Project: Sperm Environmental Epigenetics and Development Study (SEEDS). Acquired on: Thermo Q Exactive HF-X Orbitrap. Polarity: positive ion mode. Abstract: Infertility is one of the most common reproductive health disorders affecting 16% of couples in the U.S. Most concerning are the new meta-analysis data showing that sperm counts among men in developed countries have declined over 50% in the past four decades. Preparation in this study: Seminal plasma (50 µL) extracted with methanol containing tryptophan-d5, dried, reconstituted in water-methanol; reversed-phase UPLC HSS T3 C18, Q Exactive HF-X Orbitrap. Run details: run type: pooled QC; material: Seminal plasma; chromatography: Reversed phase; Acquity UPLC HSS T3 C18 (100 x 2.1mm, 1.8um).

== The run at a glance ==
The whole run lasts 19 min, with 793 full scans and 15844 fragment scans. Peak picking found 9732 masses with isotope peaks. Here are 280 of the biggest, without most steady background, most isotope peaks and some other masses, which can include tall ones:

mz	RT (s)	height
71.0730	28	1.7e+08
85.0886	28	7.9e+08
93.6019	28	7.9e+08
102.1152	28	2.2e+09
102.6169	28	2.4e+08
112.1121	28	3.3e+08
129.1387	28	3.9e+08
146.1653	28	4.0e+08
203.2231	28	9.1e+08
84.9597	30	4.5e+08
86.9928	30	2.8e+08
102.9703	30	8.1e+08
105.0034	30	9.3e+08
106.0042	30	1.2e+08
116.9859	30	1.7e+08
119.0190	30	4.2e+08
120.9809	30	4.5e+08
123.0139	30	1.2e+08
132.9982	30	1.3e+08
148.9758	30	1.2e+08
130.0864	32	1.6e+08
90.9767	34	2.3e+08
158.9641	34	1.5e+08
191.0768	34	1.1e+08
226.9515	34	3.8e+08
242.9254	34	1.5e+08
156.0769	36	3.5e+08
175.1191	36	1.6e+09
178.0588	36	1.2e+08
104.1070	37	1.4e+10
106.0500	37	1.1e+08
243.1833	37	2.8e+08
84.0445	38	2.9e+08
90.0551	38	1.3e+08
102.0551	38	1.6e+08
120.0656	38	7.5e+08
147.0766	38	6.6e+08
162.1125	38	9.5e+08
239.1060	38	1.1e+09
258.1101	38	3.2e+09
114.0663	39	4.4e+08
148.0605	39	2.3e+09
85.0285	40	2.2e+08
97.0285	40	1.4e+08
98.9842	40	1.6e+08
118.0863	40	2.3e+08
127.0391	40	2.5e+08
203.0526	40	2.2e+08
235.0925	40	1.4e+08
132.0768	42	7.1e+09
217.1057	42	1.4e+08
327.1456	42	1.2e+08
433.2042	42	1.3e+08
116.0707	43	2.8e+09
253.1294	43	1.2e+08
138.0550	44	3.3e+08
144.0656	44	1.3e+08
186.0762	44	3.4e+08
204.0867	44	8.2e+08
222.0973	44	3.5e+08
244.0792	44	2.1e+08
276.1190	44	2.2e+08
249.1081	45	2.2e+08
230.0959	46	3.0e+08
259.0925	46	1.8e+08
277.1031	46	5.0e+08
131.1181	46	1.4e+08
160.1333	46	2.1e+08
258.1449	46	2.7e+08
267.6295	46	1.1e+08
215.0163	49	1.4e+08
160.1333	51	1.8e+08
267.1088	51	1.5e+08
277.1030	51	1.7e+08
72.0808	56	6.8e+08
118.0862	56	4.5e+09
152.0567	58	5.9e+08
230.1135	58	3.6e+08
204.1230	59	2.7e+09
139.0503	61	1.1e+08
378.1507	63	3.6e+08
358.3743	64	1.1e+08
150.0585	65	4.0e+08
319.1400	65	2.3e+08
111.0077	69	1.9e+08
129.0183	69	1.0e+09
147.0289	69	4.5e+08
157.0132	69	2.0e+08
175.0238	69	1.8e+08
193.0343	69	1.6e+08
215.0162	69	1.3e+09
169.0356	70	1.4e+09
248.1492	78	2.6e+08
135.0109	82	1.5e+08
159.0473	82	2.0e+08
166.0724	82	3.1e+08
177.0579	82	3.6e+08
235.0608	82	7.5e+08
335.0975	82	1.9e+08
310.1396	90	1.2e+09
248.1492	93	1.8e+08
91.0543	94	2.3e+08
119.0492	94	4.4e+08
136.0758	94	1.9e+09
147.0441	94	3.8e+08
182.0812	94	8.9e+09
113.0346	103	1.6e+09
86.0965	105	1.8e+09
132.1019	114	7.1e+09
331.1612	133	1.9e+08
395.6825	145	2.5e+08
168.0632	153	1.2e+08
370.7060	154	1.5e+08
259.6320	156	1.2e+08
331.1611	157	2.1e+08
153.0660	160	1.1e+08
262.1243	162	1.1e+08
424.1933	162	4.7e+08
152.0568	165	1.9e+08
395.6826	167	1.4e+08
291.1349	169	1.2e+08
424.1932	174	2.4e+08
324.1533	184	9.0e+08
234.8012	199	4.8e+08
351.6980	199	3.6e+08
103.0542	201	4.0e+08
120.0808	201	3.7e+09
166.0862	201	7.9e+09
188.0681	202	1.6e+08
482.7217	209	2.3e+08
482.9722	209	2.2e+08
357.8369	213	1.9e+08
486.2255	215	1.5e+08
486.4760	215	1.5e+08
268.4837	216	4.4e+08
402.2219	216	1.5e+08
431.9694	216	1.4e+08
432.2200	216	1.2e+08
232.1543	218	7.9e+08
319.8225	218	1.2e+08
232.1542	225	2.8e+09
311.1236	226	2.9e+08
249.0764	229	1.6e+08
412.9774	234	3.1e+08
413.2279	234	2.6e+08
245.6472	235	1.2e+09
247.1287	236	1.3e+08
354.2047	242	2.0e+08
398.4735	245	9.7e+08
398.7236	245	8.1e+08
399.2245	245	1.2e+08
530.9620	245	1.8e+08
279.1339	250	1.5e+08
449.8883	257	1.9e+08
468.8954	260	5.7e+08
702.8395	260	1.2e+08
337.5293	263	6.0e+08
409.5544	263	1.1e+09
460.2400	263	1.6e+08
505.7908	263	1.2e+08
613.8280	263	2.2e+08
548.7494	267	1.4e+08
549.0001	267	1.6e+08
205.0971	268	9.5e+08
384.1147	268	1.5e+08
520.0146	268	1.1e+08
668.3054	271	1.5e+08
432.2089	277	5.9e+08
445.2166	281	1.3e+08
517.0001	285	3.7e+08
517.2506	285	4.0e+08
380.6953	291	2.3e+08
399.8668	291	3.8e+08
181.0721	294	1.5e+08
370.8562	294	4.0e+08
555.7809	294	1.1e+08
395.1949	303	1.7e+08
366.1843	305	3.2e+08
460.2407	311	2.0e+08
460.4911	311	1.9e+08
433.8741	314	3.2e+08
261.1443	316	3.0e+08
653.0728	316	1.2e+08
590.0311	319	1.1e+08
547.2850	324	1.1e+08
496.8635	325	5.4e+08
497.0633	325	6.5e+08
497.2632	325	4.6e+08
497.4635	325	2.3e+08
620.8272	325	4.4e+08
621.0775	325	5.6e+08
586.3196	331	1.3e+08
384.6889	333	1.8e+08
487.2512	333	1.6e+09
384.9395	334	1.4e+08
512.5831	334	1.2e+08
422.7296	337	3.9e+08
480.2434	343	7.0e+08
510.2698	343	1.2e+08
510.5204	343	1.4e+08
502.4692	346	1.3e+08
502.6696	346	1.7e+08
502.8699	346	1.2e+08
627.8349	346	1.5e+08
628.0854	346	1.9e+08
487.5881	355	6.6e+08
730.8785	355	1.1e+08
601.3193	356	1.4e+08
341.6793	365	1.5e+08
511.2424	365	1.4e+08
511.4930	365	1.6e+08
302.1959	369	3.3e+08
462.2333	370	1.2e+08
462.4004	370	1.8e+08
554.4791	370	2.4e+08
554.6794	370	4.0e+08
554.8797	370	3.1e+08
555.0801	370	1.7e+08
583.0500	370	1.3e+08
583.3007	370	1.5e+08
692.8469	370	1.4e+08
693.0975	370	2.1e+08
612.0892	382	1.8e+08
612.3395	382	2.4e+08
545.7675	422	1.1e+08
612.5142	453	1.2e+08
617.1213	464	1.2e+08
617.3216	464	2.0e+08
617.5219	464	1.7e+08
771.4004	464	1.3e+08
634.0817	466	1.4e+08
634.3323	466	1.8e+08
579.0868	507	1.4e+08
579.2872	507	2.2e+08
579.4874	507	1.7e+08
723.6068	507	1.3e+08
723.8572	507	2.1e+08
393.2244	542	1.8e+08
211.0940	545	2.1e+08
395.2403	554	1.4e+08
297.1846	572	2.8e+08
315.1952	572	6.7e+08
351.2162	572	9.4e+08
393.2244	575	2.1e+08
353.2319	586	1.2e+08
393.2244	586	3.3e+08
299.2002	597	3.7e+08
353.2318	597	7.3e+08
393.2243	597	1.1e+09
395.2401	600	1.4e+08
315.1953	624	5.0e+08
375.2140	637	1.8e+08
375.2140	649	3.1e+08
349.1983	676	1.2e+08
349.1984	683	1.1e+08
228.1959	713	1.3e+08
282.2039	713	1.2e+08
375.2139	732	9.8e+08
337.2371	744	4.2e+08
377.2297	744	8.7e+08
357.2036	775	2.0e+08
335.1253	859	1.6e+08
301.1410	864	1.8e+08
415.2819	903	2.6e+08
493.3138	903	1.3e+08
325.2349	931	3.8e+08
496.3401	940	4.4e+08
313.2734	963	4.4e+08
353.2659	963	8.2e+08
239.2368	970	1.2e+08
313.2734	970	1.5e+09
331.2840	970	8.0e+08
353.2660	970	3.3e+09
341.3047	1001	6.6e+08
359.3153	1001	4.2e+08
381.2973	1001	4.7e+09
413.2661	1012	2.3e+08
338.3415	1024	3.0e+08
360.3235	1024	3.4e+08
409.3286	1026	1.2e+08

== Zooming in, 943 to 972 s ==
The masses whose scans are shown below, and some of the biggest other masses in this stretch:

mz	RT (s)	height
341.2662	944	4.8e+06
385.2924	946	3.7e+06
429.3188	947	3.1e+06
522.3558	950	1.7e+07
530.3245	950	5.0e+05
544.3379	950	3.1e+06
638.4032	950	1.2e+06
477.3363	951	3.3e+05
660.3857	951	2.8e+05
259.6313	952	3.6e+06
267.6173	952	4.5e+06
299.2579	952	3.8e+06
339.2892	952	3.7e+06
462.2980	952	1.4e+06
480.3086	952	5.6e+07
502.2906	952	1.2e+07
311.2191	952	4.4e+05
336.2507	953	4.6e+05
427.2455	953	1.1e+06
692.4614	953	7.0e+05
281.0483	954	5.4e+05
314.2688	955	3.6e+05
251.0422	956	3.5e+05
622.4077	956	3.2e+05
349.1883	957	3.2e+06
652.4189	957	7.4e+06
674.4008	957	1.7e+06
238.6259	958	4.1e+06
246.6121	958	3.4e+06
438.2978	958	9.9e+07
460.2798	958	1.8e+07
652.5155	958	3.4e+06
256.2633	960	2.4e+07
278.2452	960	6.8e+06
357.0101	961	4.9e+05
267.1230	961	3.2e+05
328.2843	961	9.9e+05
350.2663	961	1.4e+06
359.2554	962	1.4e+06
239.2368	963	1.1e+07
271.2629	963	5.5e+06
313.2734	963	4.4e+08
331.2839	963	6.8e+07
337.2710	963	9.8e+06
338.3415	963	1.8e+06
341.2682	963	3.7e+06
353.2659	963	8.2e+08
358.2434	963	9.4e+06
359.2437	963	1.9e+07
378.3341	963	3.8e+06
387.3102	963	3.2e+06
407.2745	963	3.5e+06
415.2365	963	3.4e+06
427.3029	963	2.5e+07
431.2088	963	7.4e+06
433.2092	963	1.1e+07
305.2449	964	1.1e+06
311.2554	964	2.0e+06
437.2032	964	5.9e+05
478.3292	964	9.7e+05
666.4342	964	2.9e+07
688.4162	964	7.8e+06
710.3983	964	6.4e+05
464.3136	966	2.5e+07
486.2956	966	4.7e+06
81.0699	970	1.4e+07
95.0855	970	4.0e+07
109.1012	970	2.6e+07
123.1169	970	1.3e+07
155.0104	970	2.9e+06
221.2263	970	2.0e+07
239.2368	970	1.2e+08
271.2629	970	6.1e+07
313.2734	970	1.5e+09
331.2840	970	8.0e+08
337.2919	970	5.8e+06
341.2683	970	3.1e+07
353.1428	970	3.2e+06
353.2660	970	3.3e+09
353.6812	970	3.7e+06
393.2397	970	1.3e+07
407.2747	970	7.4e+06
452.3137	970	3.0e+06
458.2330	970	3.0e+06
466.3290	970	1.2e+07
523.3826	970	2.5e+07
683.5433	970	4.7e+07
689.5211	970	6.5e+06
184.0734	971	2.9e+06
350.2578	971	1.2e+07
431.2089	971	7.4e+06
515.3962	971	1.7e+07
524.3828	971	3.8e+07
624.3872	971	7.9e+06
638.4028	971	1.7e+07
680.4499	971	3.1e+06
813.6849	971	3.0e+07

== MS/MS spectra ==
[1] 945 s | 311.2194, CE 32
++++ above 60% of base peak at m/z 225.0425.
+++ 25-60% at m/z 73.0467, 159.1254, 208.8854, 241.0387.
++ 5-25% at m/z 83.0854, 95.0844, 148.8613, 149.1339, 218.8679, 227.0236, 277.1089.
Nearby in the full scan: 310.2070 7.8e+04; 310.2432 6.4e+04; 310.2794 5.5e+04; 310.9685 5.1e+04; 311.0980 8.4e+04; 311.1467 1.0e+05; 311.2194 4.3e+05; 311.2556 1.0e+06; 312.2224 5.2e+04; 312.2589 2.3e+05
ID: Ion formula probably C16H32NaO4+. This scan alone may not settle the call. The spectrum may be mixed.

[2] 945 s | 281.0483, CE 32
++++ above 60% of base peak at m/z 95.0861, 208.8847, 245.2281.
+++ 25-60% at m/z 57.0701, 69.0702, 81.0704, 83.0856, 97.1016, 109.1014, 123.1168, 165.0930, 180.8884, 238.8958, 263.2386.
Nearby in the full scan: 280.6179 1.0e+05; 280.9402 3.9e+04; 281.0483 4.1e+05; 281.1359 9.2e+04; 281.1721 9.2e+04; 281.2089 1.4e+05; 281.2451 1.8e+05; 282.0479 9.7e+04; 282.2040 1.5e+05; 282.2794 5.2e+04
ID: Low-mass fragments fit 95.0861 C7H11+, 81.0704 C6H9+, 69.0702 C5H9+, 57.0701 C4H9+. The spectrum may be mixed.

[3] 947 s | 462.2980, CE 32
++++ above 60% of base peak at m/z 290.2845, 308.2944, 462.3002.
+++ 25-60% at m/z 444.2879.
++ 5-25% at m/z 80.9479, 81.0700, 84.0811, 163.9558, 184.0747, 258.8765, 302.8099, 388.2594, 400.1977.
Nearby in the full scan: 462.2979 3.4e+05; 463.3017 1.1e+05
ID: Tentatively the lipid LPE 18:1 (C23H46NO7P, [M+H-H2O]+).
Fragment ions:
462.3002 precursor
444.2879 C23H43NO5P+ loss of H2O
308.2944 C20H38NO+
290.2845 C20H36N+
84.0811 C5H10N+
81.0700 C6H9+

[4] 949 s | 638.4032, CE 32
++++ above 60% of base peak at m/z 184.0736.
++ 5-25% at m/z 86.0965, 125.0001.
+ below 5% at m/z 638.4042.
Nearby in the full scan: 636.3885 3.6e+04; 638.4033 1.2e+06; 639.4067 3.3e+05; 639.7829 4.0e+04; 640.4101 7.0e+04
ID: Tentatively the lipid PC 23:1;O2 (C31H60NO10P, [M+H]+).
Fragment ions:
638.4042 precursor
184.0736 C5H15NO4P+
125.0001 C2H6O4P+
86.0965 C5H12N+

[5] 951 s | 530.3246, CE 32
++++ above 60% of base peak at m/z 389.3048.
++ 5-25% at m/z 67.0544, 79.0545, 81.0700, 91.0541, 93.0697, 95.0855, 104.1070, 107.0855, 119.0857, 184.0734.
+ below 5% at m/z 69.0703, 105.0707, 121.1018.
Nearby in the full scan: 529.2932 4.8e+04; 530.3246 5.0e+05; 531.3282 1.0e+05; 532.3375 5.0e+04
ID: Ion formula C27H49NO7P+; adduct and structure open. Likely class: Glycerophospholipids.
Fragment ions:
389.3048 C25H41O3+
184.0734 C5H15NO4P+
121.1018 C9H13+
119.0857 C9H11+
107.0855 C8H11+
105.0707 C8H9+
104.1070 C5H14NO+
95.0855 C7H11+
93.0697 C7H9+
91.0541 C7H7+
81.0700 C6H9+
79.0545 C6H7+
69.0703 C5H9+
67.0544 C5H7+

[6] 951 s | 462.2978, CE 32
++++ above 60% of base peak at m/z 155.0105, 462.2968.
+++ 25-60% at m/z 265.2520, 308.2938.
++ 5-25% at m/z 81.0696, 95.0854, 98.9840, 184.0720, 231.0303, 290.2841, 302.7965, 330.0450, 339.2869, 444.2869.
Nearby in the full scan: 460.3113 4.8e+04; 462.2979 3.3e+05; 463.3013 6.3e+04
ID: Tentatively the lipid LPE 18:1 (C23H46NO7P, [M+H-H2O]+). Another ion of the same compound would help confirm this.
Fragment ions:
462.2968 precursor
444.2869 C23H43NO5P+ loss of H2O
290.2841 C20H36N+
265.2520 C18H33O+
155.0105 C3H8O5P+
98.9840 H4O4P+
95.0854 C7H11+
81.0696 C6H9+

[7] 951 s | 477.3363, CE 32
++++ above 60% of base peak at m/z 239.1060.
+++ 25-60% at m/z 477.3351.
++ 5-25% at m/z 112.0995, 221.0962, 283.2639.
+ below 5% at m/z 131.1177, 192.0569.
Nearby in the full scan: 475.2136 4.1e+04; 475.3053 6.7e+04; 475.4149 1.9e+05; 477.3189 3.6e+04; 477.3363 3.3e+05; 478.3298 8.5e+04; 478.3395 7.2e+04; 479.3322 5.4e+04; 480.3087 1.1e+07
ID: Likely formula C24H48N2O5S ([M+H]+, ion C24H49N2O5S+). Likely class: Diazinanes.
Candidates for C24H48N2O5S [M+H]+, with the chance of each:
CCCCCCCCCCCCCCCC(=O)OCCN1CCN(CCS(=O)(=O)O)CC1 (in silico): 0.23
other: 0.77
Fragment ions:
477.3351 precursor
283.2639 C18H35O2+

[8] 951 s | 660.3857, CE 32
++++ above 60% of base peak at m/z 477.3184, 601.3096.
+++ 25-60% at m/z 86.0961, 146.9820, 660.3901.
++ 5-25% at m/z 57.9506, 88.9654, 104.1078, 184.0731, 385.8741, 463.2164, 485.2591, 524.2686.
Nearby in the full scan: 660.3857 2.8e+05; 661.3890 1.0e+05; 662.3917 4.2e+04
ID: Low-mass fragments fit 86.0961 C5H12N+. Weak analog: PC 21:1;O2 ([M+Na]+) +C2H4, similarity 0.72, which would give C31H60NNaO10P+.

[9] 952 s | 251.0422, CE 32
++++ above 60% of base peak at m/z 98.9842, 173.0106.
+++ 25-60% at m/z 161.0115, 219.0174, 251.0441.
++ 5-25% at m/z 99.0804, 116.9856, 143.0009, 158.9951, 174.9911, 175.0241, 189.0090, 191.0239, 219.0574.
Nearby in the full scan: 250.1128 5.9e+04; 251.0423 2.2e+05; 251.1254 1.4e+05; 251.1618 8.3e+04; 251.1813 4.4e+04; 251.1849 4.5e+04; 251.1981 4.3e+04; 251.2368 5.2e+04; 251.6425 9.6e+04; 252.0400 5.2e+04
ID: Likely metal adduct ion. The spectrum may be mixed.

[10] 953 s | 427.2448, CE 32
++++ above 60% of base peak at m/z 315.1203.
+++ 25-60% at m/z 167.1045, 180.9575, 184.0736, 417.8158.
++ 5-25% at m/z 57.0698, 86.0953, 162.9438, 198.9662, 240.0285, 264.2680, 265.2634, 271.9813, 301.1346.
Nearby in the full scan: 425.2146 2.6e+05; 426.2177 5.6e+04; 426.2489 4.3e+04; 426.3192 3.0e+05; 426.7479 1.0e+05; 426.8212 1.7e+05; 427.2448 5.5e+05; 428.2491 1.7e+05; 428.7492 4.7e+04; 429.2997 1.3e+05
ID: Low-mass fragments fit 57.0698 C4H9+.

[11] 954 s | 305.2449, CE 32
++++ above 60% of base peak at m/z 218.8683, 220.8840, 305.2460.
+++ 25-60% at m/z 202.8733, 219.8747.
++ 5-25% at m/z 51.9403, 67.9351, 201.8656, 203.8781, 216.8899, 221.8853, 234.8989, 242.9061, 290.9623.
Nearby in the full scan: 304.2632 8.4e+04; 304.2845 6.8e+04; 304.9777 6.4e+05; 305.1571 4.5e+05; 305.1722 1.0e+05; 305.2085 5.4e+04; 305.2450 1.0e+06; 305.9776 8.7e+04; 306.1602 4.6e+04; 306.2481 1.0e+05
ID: Ion formula C18H34NaO2+; adduct and structure open. Another ion of the same compound would help confirm this. Much of the strong signal is not assigned to this ion. The spectrum may be mixed.

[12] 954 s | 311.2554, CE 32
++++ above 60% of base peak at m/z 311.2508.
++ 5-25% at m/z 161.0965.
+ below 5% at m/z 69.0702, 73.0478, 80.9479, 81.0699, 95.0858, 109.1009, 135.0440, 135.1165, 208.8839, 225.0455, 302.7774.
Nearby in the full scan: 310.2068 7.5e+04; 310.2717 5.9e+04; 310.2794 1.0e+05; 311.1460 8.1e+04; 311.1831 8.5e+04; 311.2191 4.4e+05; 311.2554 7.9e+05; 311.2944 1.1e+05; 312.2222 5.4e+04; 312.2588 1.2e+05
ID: Low-mass fragments fit 109.1009 C8H13+, 95.0858 C7H11+, 81.0699 C6H9+, 69.0702 C5H9+.

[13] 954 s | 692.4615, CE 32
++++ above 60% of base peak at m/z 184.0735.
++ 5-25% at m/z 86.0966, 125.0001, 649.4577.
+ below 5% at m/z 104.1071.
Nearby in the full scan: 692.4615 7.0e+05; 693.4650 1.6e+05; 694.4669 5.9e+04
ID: Losses from the precursor: HNCO to 649.4577. Low-mass fragments fit 86.0966 C5H12N+.

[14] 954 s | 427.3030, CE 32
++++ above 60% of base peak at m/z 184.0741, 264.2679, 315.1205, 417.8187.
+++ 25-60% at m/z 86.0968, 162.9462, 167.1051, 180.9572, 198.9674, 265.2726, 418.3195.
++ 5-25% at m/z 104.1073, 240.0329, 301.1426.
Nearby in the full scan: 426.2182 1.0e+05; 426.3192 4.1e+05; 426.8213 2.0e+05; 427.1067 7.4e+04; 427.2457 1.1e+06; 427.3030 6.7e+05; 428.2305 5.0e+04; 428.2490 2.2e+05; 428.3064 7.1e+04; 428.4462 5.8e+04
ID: Low-mass fragments fit 104.1073 C5H14NO+, 86.0968 C5H12N+. Often a marker: 104.1073 (choline); isomers are possible. The spectrum may be mixed.

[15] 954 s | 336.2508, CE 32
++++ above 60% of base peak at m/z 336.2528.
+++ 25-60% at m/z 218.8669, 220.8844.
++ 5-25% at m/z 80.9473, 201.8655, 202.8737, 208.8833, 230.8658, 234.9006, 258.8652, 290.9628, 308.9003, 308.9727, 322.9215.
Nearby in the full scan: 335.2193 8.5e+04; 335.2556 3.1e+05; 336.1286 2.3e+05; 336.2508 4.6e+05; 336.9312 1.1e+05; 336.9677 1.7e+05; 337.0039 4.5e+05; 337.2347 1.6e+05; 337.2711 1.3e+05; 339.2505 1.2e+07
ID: Ion formula probably C18H35NNaO3+. Another ion of the same compound would help confirm this. The spectrum may be mixed.

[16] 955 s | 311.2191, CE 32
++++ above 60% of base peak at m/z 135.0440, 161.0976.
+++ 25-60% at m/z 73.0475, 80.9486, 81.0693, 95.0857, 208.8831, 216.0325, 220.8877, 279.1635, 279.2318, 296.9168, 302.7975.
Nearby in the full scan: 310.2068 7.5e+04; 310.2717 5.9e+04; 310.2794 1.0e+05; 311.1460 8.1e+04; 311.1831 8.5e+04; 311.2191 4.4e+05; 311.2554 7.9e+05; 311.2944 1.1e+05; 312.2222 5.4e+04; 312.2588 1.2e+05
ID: Likely siloxane background ion. This scan alone may not settle the call. The spectrum may be mixed.

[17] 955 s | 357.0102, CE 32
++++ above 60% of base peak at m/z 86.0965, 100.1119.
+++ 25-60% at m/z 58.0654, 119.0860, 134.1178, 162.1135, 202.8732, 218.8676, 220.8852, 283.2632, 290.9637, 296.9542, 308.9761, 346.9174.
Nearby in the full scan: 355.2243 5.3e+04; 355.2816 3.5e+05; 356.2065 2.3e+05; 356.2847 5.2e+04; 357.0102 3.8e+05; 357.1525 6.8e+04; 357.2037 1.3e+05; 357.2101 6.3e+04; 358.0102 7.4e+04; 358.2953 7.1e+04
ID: Likely inorganic or metal-containing ion.

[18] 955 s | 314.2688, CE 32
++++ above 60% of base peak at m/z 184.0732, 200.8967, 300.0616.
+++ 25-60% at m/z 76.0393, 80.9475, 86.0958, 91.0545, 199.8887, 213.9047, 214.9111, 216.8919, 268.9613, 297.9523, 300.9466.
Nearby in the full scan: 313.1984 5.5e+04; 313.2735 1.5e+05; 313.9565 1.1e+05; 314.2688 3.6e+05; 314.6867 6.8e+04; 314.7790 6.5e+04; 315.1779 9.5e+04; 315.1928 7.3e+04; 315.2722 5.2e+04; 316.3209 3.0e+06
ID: Low-mass fragments fit 91.0545 C7H7+, 76.0393 C2H6NO2+. Often a marker: 91.0545 (benzyl or tropylium); isomers are possible.

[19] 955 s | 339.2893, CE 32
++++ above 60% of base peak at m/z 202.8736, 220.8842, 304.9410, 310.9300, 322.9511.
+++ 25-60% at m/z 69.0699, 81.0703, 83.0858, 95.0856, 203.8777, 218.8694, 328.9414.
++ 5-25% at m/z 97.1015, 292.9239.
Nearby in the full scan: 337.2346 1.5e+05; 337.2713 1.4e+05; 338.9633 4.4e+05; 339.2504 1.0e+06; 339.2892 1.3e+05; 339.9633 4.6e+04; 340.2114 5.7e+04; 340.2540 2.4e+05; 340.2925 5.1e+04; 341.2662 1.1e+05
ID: Ion formula probably C21H39O3+. Possibly formed in the source. Much of the strong signal is not assigned to this ion. The spectrum may be mixed.

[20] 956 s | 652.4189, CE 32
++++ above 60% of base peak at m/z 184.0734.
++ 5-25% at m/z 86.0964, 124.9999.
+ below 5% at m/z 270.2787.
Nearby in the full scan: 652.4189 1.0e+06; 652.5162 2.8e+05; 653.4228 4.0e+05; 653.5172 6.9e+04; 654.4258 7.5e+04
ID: Ion formula C32H63NO10P+; adduct and structure open. Likely class: Glycerophospholipids.
Fragment ions:
184.0734 C5H15NO4P+
124.9999 C2H6O4P+
86.0964 C5H12N+

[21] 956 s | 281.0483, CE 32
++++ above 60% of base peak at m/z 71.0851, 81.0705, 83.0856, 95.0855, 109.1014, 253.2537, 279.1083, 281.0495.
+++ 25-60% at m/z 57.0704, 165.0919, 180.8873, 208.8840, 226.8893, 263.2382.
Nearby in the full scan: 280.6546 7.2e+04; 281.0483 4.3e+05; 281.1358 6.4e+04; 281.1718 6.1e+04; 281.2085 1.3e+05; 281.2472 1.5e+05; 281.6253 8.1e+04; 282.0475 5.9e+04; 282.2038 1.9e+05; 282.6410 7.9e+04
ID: Likely inorganic or metal-containing ion. This scan alone may not settle the call. The spectrum may be mixed.

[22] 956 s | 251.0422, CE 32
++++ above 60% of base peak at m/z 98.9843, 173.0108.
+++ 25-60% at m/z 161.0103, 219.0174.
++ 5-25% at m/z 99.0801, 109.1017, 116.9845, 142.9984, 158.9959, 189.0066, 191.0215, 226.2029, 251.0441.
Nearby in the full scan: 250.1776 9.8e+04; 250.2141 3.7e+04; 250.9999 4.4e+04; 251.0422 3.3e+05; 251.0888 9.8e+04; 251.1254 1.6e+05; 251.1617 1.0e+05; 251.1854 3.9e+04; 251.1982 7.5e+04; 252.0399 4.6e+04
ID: Likely metal adduct ion. The spectrum may be mixed.

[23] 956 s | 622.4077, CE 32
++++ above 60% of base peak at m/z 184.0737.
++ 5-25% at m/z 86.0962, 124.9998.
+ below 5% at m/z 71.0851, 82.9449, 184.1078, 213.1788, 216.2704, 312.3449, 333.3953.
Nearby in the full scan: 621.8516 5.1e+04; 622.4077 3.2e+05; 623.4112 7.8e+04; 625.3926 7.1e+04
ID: Likely formula C31H61NO9P ([M]+, ion C31H61NO9P+). Likely class: Glycerophospholipids.
Fragment ions:
184.0737 C5H15NO4P+
124.9998 C2H6O4P+
86.0962 C5H12N+

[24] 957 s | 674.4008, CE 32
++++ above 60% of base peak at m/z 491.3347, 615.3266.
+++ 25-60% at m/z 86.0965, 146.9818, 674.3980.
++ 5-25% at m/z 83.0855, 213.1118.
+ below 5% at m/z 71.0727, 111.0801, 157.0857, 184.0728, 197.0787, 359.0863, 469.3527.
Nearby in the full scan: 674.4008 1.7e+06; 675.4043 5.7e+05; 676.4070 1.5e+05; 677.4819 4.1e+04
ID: Ion formula C32H62NNaO10P+; adduct and structure open. Likely class: Glycerophospholipids.
Fragment ions:
674.3980 precursor
615.3266 C29H53NaO10P+ loss of C3H9N
491.3347 C27H48NaO6+
469.3527 C27H49O6+
213.1118 C11H17O4+
157.0857 C8H13O3+
146.9818 C2H5NaO4P+
86.0965 C5H12N+
83.0855 C6H11+

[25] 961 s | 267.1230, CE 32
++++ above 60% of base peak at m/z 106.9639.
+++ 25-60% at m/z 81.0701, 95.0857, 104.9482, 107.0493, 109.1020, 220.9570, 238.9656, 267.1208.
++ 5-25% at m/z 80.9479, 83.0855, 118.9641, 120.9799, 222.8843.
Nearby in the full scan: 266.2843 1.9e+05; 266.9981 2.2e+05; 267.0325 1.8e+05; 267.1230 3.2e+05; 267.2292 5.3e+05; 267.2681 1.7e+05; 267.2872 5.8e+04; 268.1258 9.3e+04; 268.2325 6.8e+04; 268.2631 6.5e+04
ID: Low-mass fragments fit 107.0493 C7H7O+, 95.0857 C7H11+, 83.0855 C6H11+, 81.0701 C6H9+. The spectrum may be mixed.

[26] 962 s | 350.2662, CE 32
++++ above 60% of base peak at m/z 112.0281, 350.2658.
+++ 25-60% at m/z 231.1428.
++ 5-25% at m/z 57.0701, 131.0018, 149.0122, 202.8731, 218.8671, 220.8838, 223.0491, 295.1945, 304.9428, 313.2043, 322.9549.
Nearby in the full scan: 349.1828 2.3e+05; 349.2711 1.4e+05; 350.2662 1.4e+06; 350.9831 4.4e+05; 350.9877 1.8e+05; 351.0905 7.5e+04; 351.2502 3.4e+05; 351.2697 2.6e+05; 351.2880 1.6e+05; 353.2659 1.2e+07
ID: Ion formula C19H37NNaO3+; adduct and structure open. Another ion of the same compound would help confirm this.

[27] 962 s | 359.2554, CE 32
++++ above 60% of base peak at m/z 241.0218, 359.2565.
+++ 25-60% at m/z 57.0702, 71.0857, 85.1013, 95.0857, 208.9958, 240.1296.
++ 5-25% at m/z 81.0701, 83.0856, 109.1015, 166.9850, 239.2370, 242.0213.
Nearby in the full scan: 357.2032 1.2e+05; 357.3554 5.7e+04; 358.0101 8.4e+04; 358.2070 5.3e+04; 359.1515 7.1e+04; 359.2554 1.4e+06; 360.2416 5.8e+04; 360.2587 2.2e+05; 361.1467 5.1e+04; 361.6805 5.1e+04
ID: Ion formula C21H36NaO3+; adduct and structure open. Another ion of the same compound would help confirm this.
Fragment ions:
359.2565 precursor
239.2370 C16H31O+
109.1015 C8H13+
95.0857 C7H11+
85.1013 C6H13+
83.0856 C6H11+
81.0701 C6H9+
71.0857 C5H11+
57.0702 C4H9+

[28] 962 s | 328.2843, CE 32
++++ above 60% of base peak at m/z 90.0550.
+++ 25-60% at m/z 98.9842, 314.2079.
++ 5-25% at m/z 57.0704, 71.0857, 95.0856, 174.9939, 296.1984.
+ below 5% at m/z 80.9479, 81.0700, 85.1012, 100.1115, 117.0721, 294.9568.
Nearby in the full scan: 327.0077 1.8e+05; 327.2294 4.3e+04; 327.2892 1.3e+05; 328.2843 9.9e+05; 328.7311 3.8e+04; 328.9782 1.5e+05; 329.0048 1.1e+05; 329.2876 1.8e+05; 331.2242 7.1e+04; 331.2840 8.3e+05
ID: [M+H]+ of C19H37NO3; probably Ala-C16:0, CCCCCCCCCCCCCCCC(=O)NC(C)C(=O)O or a near isomer. Much of the strong signal is not assigned to this ion.

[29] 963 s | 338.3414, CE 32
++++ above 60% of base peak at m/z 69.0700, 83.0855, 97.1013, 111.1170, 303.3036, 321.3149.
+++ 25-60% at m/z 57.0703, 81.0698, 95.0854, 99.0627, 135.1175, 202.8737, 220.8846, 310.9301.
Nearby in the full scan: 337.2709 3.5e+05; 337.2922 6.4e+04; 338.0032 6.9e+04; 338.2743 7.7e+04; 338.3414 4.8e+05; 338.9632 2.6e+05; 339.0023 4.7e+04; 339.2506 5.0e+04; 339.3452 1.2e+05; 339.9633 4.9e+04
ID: Likely the lipid FA 22:1 amide (C22H43NO, [M+H]+).
Fragment ions:
321.3149 C22H41O+ loss of NH3
135.1175 C10H15+
111.1170 C8H15+
97.1013 C7H13+
95.0854 C7H11+
83.0855 C6H11+
81.0698 C6H9+
69.0700 C5H9+
57.0703 C4H9+

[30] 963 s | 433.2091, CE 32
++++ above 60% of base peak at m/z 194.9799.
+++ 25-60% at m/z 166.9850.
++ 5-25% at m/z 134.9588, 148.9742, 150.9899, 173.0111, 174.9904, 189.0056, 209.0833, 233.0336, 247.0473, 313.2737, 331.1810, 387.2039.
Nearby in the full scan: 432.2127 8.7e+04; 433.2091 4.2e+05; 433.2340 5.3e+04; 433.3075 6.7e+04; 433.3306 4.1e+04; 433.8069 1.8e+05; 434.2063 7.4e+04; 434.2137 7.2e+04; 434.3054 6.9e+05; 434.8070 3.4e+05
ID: Losses from the precursor: CH2O2 to 387.2039. Candidate ion formulas, none certain: C20H34ClN2O6+ 0.25.

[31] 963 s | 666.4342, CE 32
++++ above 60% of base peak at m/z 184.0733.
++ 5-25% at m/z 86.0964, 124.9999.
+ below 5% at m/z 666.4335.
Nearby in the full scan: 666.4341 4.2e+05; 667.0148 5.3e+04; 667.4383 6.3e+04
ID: Tentatively the lipid PC 25:1;O2 (C33H64NO10P, [M+H]+).
Fragment ions:
666.4335 precursor
184.0733 C5H15NO4P+
124.9999 C2H6O4P+
86.0964 C5H12N+

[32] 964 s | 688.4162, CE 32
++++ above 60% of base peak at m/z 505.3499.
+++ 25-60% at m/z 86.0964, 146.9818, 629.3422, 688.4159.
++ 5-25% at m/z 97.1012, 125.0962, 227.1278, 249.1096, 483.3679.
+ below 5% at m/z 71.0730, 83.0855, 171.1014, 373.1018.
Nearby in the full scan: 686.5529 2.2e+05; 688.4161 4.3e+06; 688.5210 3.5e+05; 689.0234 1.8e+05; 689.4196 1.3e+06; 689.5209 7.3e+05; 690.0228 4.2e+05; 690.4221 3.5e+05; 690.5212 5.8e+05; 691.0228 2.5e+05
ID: Comes out with scan 31, and together they fit one molecule, C33H64NO10P, as [M+H]+ there and [M+Na]+ here. Likely the lipid PC 25:1;O2 (C33H64NO10P, [M+Na]+).
Fragment ions:
688.4159 precursor
629.3422 C30H55NaO10P+ loss of C3H9N
505.3499 C28H50NaO6+
483.3679 C28H51O6+
249.1096 C12H18NaO4+
227.1278 C12H19O4+
146.9818 C2H5NaO4P+
125.0962 C8H13O+
97.1012 C7H13+
86.0964 C5H12N+

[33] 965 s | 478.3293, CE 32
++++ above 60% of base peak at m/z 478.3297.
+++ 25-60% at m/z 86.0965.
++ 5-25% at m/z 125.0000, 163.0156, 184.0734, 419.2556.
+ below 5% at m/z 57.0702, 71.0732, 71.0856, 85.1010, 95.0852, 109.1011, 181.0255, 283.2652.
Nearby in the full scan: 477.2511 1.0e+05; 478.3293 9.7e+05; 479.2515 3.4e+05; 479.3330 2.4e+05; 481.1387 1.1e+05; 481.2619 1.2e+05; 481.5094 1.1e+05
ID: Likely the lipid LPC 16:0 (C24H50NO7P, [M+H-H2O]+).
Fragment ions:
478.3297 precursor
419.2556 C21H40O6P+ loss of C3H9N
184.0734 C5H15NO4P+
181.0255 C5H10O5P+
163.0156 C5H8O4P+
125.0000 C2H6O4P+
95.0852 C7H11+
86.0965 C5H12N+
71.0856 C5H11+
57.0702 C4H9+

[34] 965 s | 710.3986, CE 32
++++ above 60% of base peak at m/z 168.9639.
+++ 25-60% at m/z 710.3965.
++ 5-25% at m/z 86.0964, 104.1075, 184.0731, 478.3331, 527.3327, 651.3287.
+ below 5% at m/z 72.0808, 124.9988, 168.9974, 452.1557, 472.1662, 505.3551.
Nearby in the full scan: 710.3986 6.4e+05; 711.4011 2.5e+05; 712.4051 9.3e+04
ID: Appears at about the same time as scan 32, and the two masses fit one molecule, C33H64NO10P, as [M+Na]+ there and [M+2Na-H]+ here. Without that clue: Low-mass fragments fit 104.1075 C5H14NO+, 86.0964 C5H12N+.

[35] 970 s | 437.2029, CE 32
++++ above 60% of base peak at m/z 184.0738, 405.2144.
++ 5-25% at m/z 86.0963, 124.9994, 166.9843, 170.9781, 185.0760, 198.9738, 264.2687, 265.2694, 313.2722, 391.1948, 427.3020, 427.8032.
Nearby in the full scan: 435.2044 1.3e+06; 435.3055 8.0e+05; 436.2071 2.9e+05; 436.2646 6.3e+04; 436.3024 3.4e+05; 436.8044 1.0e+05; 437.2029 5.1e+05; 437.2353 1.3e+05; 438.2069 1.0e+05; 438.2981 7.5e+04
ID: Low-mass fragments fit 86.0963 C5H12N+.

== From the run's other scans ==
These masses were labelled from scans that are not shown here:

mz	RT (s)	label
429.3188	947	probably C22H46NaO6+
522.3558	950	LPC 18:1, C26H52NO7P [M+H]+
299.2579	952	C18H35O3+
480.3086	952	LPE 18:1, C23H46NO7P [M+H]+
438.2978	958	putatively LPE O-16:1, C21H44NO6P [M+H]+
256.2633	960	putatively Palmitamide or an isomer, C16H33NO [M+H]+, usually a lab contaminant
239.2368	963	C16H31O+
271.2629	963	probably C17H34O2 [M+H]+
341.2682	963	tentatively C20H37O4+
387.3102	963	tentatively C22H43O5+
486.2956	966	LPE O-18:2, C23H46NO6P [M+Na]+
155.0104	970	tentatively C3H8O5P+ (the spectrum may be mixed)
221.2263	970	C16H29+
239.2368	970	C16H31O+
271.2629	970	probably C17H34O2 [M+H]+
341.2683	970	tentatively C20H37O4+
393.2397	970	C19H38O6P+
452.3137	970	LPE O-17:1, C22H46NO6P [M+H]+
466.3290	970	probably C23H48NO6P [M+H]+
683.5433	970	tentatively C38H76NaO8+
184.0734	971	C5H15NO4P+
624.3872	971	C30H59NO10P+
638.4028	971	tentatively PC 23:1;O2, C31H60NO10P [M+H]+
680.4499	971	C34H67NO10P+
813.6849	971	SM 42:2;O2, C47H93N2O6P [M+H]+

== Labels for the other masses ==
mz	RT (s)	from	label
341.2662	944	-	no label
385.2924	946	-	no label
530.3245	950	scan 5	C27H49NO7P+
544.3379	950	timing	probably [M+Na]+ of the molecule that gives 522.3558 (LPC 18:1)
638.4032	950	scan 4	tentatively PC 23:1;O2, C31H60NO10P [M+H]+
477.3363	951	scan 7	probably C24H48N2O5S [M+H]+
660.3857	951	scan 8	no label
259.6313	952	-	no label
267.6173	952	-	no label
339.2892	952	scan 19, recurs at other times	tentatively C21H39O3+ (the spectrum may be mixed) (perhaps background, or a peak's tail)
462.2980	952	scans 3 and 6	tentatively LPE 18:1, C23H46NO7P [M+H-H2O]+
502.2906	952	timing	probably [M+Na]+ of the molecule that gives 480.3086 (LPE 18:1)
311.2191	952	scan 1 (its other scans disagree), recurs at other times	tentatively C16H32NaO4+ (the spectrum may be mixed) (perhaps background, or a peak's tail)
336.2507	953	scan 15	tentatively C18H35NNaO3+ (the spectrum may be mixed)
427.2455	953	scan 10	no label
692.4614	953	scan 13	no label
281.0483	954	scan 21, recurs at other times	probably an inorganic or metal-containing ion (perhaps background, or a peak's tail)
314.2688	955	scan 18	no label
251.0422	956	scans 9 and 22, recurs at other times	probably a metal adduct ion (perhaps background, or a peak's tail)
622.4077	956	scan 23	probably C31H61NO9P [M]+
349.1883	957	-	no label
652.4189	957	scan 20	C32H63NO10P+
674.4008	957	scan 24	C32H62NNaO10P+
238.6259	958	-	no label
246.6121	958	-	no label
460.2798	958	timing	probably [M+Na]+ of the molecule that gives 438.2978 (putatively LPE O-16:1)
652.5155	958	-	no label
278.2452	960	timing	probably [M+Na]+ of the molecule that gives 256.2633 (putatively Palmitamide or an isomer), usually a lab contaminant
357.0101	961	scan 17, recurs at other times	probably an inorganic or metal-containing ion (perhaps background, or a peak's tail)
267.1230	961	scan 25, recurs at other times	no label (perhaps background, or a peak's tail)
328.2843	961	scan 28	likely Ala-C16:0 or an isomer, C19H37NO3 [M+H]+ (the spectrum may be mixed)
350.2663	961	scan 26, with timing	probably [M+Na]+ of the molecule that gives 328.2843 (likely Ala-C16:0 or an isomer)
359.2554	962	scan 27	probably C21H36NaO3+
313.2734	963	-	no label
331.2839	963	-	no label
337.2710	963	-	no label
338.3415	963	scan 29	likely FA 22:1 amide, C22H43NO [M+H]+, usually a lab contaminant
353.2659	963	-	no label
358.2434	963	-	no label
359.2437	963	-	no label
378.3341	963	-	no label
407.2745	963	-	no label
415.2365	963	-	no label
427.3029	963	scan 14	no label
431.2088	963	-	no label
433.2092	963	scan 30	no label
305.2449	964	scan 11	probably C18H34NaO2+ (the spectrum may be mixed)
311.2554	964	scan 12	no label
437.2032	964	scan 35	no label
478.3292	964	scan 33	likely LPC 16:0, C24H50NO7P [M+H-H2O]+
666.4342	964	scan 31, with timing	probably [M+H]+ of the molecule that gives 688.4162 (likely PC 25:1;O2)
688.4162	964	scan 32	likely PC 25:1;O2, C33H64NO10P [M+Na]+
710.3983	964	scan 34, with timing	probably [M+2Na-H]+ of the molecule that gives 688.4162 (likely PC 25:1;O2)
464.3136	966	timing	probably [M+H]+ of the molecule that gives 486.2956 (LPE O-18:2)
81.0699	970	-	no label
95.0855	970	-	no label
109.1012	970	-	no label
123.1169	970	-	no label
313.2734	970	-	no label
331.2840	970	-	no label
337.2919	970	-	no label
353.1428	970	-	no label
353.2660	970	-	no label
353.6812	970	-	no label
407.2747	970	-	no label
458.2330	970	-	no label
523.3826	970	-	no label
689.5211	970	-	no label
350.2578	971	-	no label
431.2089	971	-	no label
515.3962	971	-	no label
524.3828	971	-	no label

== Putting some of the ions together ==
- At 950 s, 2 masses probably come from one molecule, LPC 18:1 (C26H52NO7P): 522.3558 [M+H]+ and 544.3379 [M+Na]+.
- At 952 s, 2 masses probably come from one molecule, LPE 18:1 (C23H46NO7P): 480.3086 [M+H]+ and 502.2906 [M+Na]+.
- At 958 s, 2 masses probably come from one molecule, putatively LPE O-16:1 (C21H44NO6P): 438.2978 [M+H]+ and 460.2798 [M+Na]+.
- At 960 s, 2 masses probably come from one molecule, putatively Palmitamide or an isomer (C16H33NO), usually a lab contaminant: 256.2633 [M+H]+ and 278.2452 [M+Na]+.
- At 961 s, 2 masses probably come from one molecule, likely Ala-C16:0 or an isomer (C19H37NO3): 328.2843 [M+H]+ and 350.2663 [M+Na]+.
- At 964 s, 3 masses probably come from one molecule, likely PC 25:1;O2 (C33H64NO10P): 688.4162 [M+Na]+, 666.4342 [M+H]+ and 710.3983 [M+2Na-H]+.
- At 966 s, 2 masses probably come from one molecule, LPE O-18:2 (C23H46NO6P): 486.2956 [M+Na]+ and 464.3136 [M+H]+.